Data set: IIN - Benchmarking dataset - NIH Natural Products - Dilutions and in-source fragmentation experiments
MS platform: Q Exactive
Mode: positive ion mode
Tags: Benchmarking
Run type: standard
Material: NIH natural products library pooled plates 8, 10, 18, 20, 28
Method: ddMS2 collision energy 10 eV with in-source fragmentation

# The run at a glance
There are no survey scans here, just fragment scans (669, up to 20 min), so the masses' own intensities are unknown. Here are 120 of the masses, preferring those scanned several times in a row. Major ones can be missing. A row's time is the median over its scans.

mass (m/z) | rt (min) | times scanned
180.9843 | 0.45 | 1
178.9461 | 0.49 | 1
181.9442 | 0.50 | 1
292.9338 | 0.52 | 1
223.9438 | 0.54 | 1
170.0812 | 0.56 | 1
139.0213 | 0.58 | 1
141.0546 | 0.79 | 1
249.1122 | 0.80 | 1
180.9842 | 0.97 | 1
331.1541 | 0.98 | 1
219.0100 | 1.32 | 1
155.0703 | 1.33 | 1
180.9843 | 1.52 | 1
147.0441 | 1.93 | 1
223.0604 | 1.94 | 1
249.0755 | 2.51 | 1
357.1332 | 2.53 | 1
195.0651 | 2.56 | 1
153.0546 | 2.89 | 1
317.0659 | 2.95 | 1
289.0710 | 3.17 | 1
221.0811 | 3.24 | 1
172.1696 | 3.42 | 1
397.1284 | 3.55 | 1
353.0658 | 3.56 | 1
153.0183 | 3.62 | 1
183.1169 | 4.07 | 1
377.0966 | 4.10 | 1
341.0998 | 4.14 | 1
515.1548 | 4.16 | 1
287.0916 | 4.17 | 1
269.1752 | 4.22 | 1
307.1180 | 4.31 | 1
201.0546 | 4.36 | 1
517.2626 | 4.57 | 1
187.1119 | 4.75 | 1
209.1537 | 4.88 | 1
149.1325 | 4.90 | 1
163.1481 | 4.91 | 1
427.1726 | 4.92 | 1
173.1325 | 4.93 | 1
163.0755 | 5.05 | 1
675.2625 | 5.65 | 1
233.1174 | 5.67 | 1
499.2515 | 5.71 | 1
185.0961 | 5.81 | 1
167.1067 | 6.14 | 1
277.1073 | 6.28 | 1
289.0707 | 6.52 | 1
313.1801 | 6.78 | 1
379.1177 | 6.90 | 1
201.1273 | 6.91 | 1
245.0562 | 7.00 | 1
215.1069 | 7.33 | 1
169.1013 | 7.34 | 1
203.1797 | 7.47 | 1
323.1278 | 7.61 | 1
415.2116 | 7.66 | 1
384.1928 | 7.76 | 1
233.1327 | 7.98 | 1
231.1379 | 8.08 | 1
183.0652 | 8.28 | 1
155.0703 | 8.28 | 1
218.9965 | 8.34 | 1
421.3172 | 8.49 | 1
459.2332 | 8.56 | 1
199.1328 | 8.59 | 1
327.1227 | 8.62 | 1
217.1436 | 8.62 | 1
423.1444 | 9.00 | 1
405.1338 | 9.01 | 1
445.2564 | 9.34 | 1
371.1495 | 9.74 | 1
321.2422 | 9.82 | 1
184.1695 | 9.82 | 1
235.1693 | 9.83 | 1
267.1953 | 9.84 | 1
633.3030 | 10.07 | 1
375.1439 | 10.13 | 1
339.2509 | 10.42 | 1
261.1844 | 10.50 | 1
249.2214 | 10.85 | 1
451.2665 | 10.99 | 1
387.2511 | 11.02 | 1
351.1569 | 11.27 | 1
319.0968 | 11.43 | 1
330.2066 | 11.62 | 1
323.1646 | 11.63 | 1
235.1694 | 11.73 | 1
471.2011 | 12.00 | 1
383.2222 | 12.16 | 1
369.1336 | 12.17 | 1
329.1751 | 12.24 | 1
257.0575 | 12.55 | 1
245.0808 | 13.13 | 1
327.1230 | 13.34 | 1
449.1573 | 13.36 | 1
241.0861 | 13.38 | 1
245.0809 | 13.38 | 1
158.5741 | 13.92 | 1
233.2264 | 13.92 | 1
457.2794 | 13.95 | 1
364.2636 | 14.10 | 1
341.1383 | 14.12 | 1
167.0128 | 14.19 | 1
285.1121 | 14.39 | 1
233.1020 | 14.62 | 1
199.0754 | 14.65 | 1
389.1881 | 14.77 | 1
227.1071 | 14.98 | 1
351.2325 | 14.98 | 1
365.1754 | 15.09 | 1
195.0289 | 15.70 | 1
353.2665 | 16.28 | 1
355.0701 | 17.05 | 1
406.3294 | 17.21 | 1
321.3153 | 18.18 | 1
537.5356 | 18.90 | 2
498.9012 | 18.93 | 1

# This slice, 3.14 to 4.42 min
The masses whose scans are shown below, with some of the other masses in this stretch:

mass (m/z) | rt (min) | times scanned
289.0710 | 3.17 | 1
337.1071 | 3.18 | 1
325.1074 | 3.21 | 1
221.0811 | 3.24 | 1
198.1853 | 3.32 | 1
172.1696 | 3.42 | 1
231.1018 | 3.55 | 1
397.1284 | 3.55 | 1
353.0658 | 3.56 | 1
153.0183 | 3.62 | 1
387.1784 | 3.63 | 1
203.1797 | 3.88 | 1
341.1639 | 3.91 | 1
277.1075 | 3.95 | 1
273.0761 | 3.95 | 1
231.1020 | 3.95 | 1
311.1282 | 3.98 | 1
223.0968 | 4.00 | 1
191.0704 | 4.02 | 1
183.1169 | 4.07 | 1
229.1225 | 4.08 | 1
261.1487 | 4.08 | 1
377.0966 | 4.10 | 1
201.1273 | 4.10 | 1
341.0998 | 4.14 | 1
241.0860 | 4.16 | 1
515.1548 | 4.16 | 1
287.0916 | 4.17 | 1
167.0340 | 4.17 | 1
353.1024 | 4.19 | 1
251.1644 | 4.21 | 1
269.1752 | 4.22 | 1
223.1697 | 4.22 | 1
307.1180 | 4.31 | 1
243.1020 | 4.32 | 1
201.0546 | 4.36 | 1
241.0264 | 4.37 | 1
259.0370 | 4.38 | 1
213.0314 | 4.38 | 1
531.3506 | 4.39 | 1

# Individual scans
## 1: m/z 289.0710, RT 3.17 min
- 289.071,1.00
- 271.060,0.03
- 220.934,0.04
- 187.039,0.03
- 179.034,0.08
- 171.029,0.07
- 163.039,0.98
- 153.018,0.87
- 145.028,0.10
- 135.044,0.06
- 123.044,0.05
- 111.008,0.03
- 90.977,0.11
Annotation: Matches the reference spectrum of Eriodictyol. Formula C15H12O6, ion [M+H]+, structure O=C1CC(c2ccc(O)c(O)c2)Oc2cc(O)cc(O)c21. Ambiguous: O=C1c2cc(O)cc(O)c2OCC1c1ccc(O)c(O)c1 fits too.

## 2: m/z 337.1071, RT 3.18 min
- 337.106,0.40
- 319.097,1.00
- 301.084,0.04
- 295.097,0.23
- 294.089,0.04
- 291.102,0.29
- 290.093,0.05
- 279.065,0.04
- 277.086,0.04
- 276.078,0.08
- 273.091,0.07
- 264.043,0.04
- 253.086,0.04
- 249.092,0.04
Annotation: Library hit: 3-hydroxy-8-methoxy-3-methyl-2,4-dihydrobenzo[a]anthracene-1,7,12-trione; C20H16O5; [M+H]+; COc1cccc2c1C(=O)c1ccc3c(c1C2=O)C(=O)CC(C)(O)C3.

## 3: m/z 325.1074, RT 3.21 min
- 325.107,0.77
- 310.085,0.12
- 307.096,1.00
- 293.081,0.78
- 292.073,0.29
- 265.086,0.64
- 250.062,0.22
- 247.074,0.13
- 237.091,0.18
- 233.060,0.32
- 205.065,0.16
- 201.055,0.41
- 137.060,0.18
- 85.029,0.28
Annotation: Ion formula C19H17O5+; adduct and structure open. (p = 1.00)

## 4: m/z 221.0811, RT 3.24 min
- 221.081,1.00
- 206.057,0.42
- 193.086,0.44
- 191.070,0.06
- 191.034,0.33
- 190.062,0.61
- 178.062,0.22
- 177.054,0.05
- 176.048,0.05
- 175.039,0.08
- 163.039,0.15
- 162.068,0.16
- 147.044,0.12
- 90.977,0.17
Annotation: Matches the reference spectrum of 3,4,5-Trimethoxycinnamic acid. Formula C12H14O5, ion [M+H-H2O]+, structure COc1cc(C=CC(=O)O)cc(OC)c1OC.

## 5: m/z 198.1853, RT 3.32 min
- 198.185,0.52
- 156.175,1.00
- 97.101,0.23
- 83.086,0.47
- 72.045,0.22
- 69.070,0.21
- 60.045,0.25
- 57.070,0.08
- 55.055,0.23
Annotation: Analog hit: N-(10-hydroxy-10-methylundecyl)acetamide | CC(=O)NCCCCCCCCCC(C)(C)O | [M+H-H2O]+ | delta -28.0313 | -C2H4. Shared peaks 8, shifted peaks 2. That gives C12H24NO+. The scaffold is a hypothesis.

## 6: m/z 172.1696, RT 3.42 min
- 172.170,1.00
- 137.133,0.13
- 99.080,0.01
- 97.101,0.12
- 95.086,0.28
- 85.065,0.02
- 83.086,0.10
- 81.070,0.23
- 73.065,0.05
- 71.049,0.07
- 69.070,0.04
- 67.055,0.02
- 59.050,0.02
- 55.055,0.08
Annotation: Ion formula C10H22NO+; adduct and structure open. (p = 1.00)

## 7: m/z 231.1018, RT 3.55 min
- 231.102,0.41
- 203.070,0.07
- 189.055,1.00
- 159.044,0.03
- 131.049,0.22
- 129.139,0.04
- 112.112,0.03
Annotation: Ion formula C14H15O3+; adduct and structure open. (p = 1.00) Class: Coumarins and derivatives.

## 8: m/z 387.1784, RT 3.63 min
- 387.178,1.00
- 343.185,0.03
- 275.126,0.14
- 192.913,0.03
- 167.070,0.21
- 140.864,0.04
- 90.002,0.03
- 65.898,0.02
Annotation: Tentative composition C20H28NaO6+. (p = 0.85)

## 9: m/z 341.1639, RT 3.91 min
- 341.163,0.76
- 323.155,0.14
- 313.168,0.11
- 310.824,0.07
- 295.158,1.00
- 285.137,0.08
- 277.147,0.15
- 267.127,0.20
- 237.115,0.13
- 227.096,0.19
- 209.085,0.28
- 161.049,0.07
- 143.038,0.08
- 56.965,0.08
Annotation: Probably not a sample metabolite as such: calcium adduct ion, CaC16H29O5+. (p = 0.74)

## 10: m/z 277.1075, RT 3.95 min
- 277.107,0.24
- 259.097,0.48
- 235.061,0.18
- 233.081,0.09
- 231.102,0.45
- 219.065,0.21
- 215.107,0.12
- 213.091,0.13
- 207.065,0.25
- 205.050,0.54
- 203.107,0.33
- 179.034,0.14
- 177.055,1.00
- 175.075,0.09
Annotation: C15H17O5+; most likely C15H16O5 as [M+H]+. No structure assigned. (p = 0.84)

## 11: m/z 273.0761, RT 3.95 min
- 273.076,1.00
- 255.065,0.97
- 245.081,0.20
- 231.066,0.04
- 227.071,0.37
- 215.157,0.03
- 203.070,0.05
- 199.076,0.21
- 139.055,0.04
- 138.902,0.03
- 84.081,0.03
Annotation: C15H13O5+; most likely C15H12O5 as [M+H]+. No structure assigned. (p = 0.90).
Candidates for C15H12O5 [M+H]+, with the chance of each: Toralactone, COc1cc(O)c2c(O)c3c(=O)oc(C)cc3cc2c1: 0.09 | CC1=Cc2cc3c(c(O)c2C(C)O1)C(=O)C=C(O)C3=O: 0.04 | alternariol monomethyl ether, COc1cc(O)c2c(=O)oc3cc(O)cc(C)c3c2c1: 0.03 | none of these: 0.84

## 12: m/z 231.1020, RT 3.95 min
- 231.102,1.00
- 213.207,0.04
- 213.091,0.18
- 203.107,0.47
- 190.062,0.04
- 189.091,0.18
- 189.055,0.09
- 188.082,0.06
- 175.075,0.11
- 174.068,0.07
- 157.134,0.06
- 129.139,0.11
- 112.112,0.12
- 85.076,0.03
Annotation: Ion formula C14H15O3+; adduct and structure open. (p = 0.99)

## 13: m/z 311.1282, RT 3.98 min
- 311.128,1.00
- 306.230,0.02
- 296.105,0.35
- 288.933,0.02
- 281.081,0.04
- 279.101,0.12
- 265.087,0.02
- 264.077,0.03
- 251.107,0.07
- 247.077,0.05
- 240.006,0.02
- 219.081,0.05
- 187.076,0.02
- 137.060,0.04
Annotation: Ion formula C19H19O4+; adduct and structure open. (p = 0.99)

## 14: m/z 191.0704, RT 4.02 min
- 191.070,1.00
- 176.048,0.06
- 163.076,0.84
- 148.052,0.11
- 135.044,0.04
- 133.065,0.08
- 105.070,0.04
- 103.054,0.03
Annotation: Ion formula C11H11O3+; adduct and structure open. (p = 1.00) Class: Cinnamic acids and derivatives. Possibly formed in the source.

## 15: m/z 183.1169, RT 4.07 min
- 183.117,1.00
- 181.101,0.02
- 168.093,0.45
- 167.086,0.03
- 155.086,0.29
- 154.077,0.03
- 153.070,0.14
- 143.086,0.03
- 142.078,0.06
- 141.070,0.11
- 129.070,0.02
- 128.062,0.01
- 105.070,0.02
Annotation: Ion formula C14H15+; adduct and structure open. (p = 1.00)

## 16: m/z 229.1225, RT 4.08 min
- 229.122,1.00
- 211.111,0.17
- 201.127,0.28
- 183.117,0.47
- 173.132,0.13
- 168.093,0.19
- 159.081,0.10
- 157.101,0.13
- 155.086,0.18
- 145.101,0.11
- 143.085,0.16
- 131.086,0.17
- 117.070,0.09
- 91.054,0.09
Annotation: Ion formula C15H17O2+; adduct and structure open. (p = 1.00)

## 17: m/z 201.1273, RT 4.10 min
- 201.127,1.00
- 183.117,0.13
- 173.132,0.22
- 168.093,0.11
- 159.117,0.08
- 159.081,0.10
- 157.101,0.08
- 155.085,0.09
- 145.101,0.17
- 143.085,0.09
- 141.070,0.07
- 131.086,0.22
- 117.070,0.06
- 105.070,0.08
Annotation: Ion formula C14H17O+; adduct and structure open. (p = 1.00)

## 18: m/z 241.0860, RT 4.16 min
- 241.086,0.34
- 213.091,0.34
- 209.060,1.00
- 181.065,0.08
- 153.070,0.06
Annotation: Ion formula C15H13O3+; adduct and structure open. (p = 1.00)

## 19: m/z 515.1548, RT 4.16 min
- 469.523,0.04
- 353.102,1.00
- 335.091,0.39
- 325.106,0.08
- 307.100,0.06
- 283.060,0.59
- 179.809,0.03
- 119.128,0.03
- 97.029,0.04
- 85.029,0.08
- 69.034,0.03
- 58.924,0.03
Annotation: Ion formula C26H27O11+; adduct and structure open. (p = 1.00)

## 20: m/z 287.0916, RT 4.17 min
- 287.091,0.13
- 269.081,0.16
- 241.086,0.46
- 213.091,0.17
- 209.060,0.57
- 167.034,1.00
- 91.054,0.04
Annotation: C16H15O5+; most likely C16H14O5 as [M+H]+. No structure assigned. (p = 0.99)

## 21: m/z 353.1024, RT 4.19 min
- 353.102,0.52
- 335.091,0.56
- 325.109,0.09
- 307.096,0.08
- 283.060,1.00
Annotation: Ion formula C20H17O6+; adduct and structure open. (p = 0.99)

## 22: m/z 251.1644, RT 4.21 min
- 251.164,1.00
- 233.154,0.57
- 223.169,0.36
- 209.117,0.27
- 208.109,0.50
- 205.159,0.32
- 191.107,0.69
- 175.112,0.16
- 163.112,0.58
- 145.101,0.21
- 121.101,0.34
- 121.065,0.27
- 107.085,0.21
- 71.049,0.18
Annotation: Ion formula C15H23O3+; adduct and structure open. (p = 1.00)

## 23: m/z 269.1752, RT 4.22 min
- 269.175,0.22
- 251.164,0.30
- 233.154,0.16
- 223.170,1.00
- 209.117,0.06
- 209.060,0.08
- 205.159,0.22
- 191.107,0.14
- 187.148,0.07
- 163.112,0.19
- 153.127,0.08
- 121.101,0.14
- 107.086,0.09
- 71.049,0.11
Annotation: C15H25O4+; most likely C15H24O4 as [M+H]+. No structure assigned. (p = 0.91).
Candidates for C15H24O4 [M+H]+, with the chance of each: CC(C)C(=O)C1(C(C)CC(=O)O)CCC(C)C(=O)C1: 0.30 | Calamusin D, CC1CC(=O)C(O)(C(C)C)C12CCC(C)(O)C(=O)C2: 0.06 | CC(C)C1C(=O)C2C(C)C1(CC(=O)O)CCC2(C)O: 0.04 | none of these: 0.60

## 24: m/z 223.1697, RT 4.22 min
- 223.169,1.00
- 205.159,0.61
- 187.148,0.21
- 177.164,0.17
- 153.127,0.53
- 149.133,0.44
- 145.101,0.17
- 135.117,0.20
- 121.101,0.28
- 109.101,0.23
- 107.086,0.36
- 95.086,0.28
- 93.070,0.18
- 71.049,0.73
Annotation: Ion formula C14H23O2+; adduct and structure open. (p = 1.00)

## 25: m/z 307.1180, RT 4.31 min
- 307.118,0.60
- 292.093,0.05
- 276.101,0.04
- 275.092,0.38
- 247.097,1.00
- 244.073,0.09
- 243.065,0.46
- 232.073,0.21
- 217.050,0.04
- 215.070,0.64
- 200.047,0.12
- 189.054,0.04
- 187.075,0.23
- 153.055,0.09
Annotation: C16H19O6+; most likely C16H18O6 as [M+H]+. No structure assigned. (p = 0.98).
Candidates for C16H18O6 [M+H]+, with the chance of each: COc1cc(-c2cc(OC)c(O)c(OC)c2)cc(OC)c1O: 0.29 | COc1cc(-c2cc(O)c(OC)c(OC)c2)cc(O)c1OC: 0.11 | 4-(4-hydroxy-2,5-dimethoxyphenyl)-2,5-dimethoxyphenol, COc1cc(-c2cc(OC)c(O)cc2OC)c(OC)cc1O: 0.07 | none of these: 0.53

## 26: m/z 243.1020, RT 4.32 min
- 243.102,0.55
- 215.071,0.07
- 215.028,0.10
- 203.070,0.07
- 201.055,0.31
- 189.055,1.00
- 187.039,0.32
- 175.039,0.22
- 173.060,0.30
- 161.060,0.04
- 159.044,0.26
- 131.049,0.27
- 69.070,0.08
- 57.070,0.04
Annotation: Ion formula C15H15O3+; adduct and structure open. (p = 1.00) Class: Coumarins and derivatives.

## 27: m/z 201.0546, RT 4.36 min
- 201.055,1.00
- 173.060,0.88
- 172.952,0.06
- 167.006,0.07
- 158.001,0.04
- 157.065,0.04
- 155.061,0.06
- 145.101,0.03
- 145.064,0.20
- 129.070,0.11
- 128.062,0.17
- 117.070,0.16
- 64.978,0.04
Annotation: Ion formula C12H9O3+; adduct and structure open. (p = 1.00)

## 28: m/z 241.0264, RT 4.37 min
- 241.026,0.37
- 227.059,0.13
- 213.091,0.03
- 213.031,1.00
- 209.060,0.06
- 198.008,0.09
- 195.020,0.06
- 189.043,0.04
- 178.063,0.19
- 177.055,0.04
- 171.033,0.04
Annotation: Ion formula C11H10ClO4+; adduct and structure open. (p = 0.96)

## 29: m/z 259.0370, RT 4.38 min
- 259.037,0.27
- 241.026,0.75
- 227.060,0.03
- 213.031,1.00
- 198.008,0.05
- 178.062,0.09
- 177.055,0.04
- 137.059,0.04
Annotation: C11H12ClO5+; most likely C11H11ClO5 as [M+H]+. No structure assigned. (p = 1.00).
Candidates for C11H11ClO5 [M+H]+, with the chance of each: COc1cc2c(c(O)c1Cl)C(=O)OC(C)C2O: 0.06 | 5-chloro-4-hydroxy-6-methoxymellein, COc1cc(O)c2c(c1Cl)C(O)C(C)OC2=O: 0.05 | none of these: 0.89

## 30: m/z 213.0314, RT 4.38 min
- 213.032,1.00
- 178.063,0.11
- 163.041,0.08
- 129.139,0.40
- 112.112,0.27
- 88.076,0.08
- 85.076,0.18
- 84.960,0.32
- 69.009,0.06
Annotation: Formula: undetermined. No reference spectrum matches.

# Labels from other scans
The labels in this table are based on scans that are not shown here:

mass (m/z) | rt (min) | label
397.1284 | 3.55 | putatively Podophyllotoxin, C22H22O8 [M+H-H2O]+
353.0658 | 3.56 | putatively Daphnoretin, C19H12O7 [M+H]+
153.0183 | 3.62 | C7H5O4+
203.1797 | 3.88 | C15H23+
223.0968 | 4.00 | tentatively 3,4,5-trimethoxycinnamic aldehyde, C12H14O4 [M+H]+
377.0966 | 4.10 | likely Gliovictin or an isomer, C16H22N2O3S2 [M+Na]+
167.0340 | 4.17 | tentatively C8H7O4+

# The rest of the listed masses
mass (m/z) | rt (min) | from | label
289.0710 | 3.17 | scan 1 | putatively Eriodictyol or an isomer, C15H12O6 [M+H]+
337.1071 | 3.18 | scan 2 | putatively 3-hydroxy-8-methoxy-3-methyl-2,4-dihydrobenzo[a]anthracene-1,7,12-trione, C20H16O5 [M+H]+
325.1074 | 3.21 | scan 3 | C19H17O5+
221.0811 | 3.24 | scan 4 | putatively 3,4,5-Trimethoxycinnamic acid, C12H14O5 [M+H-H2O]+
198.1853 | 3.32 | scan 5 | C12H24NO+
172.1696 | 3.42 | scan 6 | C10H22NO+
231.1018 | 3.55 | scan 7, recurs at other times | C14H15O3+ (perhaps background, or a peak's tail)
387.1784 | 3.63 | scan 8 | tentatively C20H28NaO6+
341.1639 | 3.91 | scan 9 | probably a calcium adduct ion
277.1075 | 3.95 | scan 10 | probably C15H16O5 [M+H]+
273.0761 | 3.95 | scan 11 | probably C15H12O5 [M+H]+
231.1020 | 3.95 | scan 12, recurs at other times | C14H15O3+ (perhaps background, or a peak's tail)
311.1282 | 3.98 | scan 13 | C19H19O4+
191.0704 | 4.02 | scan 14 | C11H11O3+
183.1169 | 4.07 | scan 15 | C14H15+
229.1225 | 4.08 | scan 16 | C15H17O2+
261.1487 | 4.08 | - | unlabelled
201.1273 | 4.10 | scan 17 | C14H17O+
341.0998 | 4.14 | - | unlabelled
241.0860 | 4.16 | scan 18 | C15H13O3+
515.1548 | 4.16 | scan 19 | C26H27O11+
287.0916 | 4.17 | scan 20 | probably C16H14O5 [M+H]+
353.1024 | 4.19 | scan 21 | C20H17O6+
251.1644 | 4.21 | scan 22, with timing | probably [M+H-H2O]+ of the molecule that gives 269.1752 (C15H24O4)
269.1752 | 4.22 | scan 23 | probably C15H24O4 [M+H]+
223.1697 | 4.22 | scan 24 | C14H23O2+
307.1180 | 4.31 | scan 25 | probably C16H18O6 [M+H]+
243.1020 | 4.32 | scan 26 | C15H15O3+
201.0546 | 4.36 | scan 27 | C12H9O3+
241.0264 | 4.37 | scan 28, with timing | probably [M+H-H2O]+ of the molecule that gives 259.0370 (C11H11ClO5)
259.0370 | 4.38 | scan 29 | probably C11H11ClO5 [M+H]+
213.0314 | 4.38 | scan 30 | unlabelled
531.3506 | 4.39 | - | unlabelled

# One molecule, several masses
- At 4.22 min, 2 masses probably come from one molecule, C15H24O4: 269.1752 [M+H]+ and 251.1644 [M+H-H2O]+.
- At 4.38 min, 2 masses probably come from one molecule, C11H11ClO5: 259.0370 [M+H]+ and 241.0264 [M+H-H2O]+.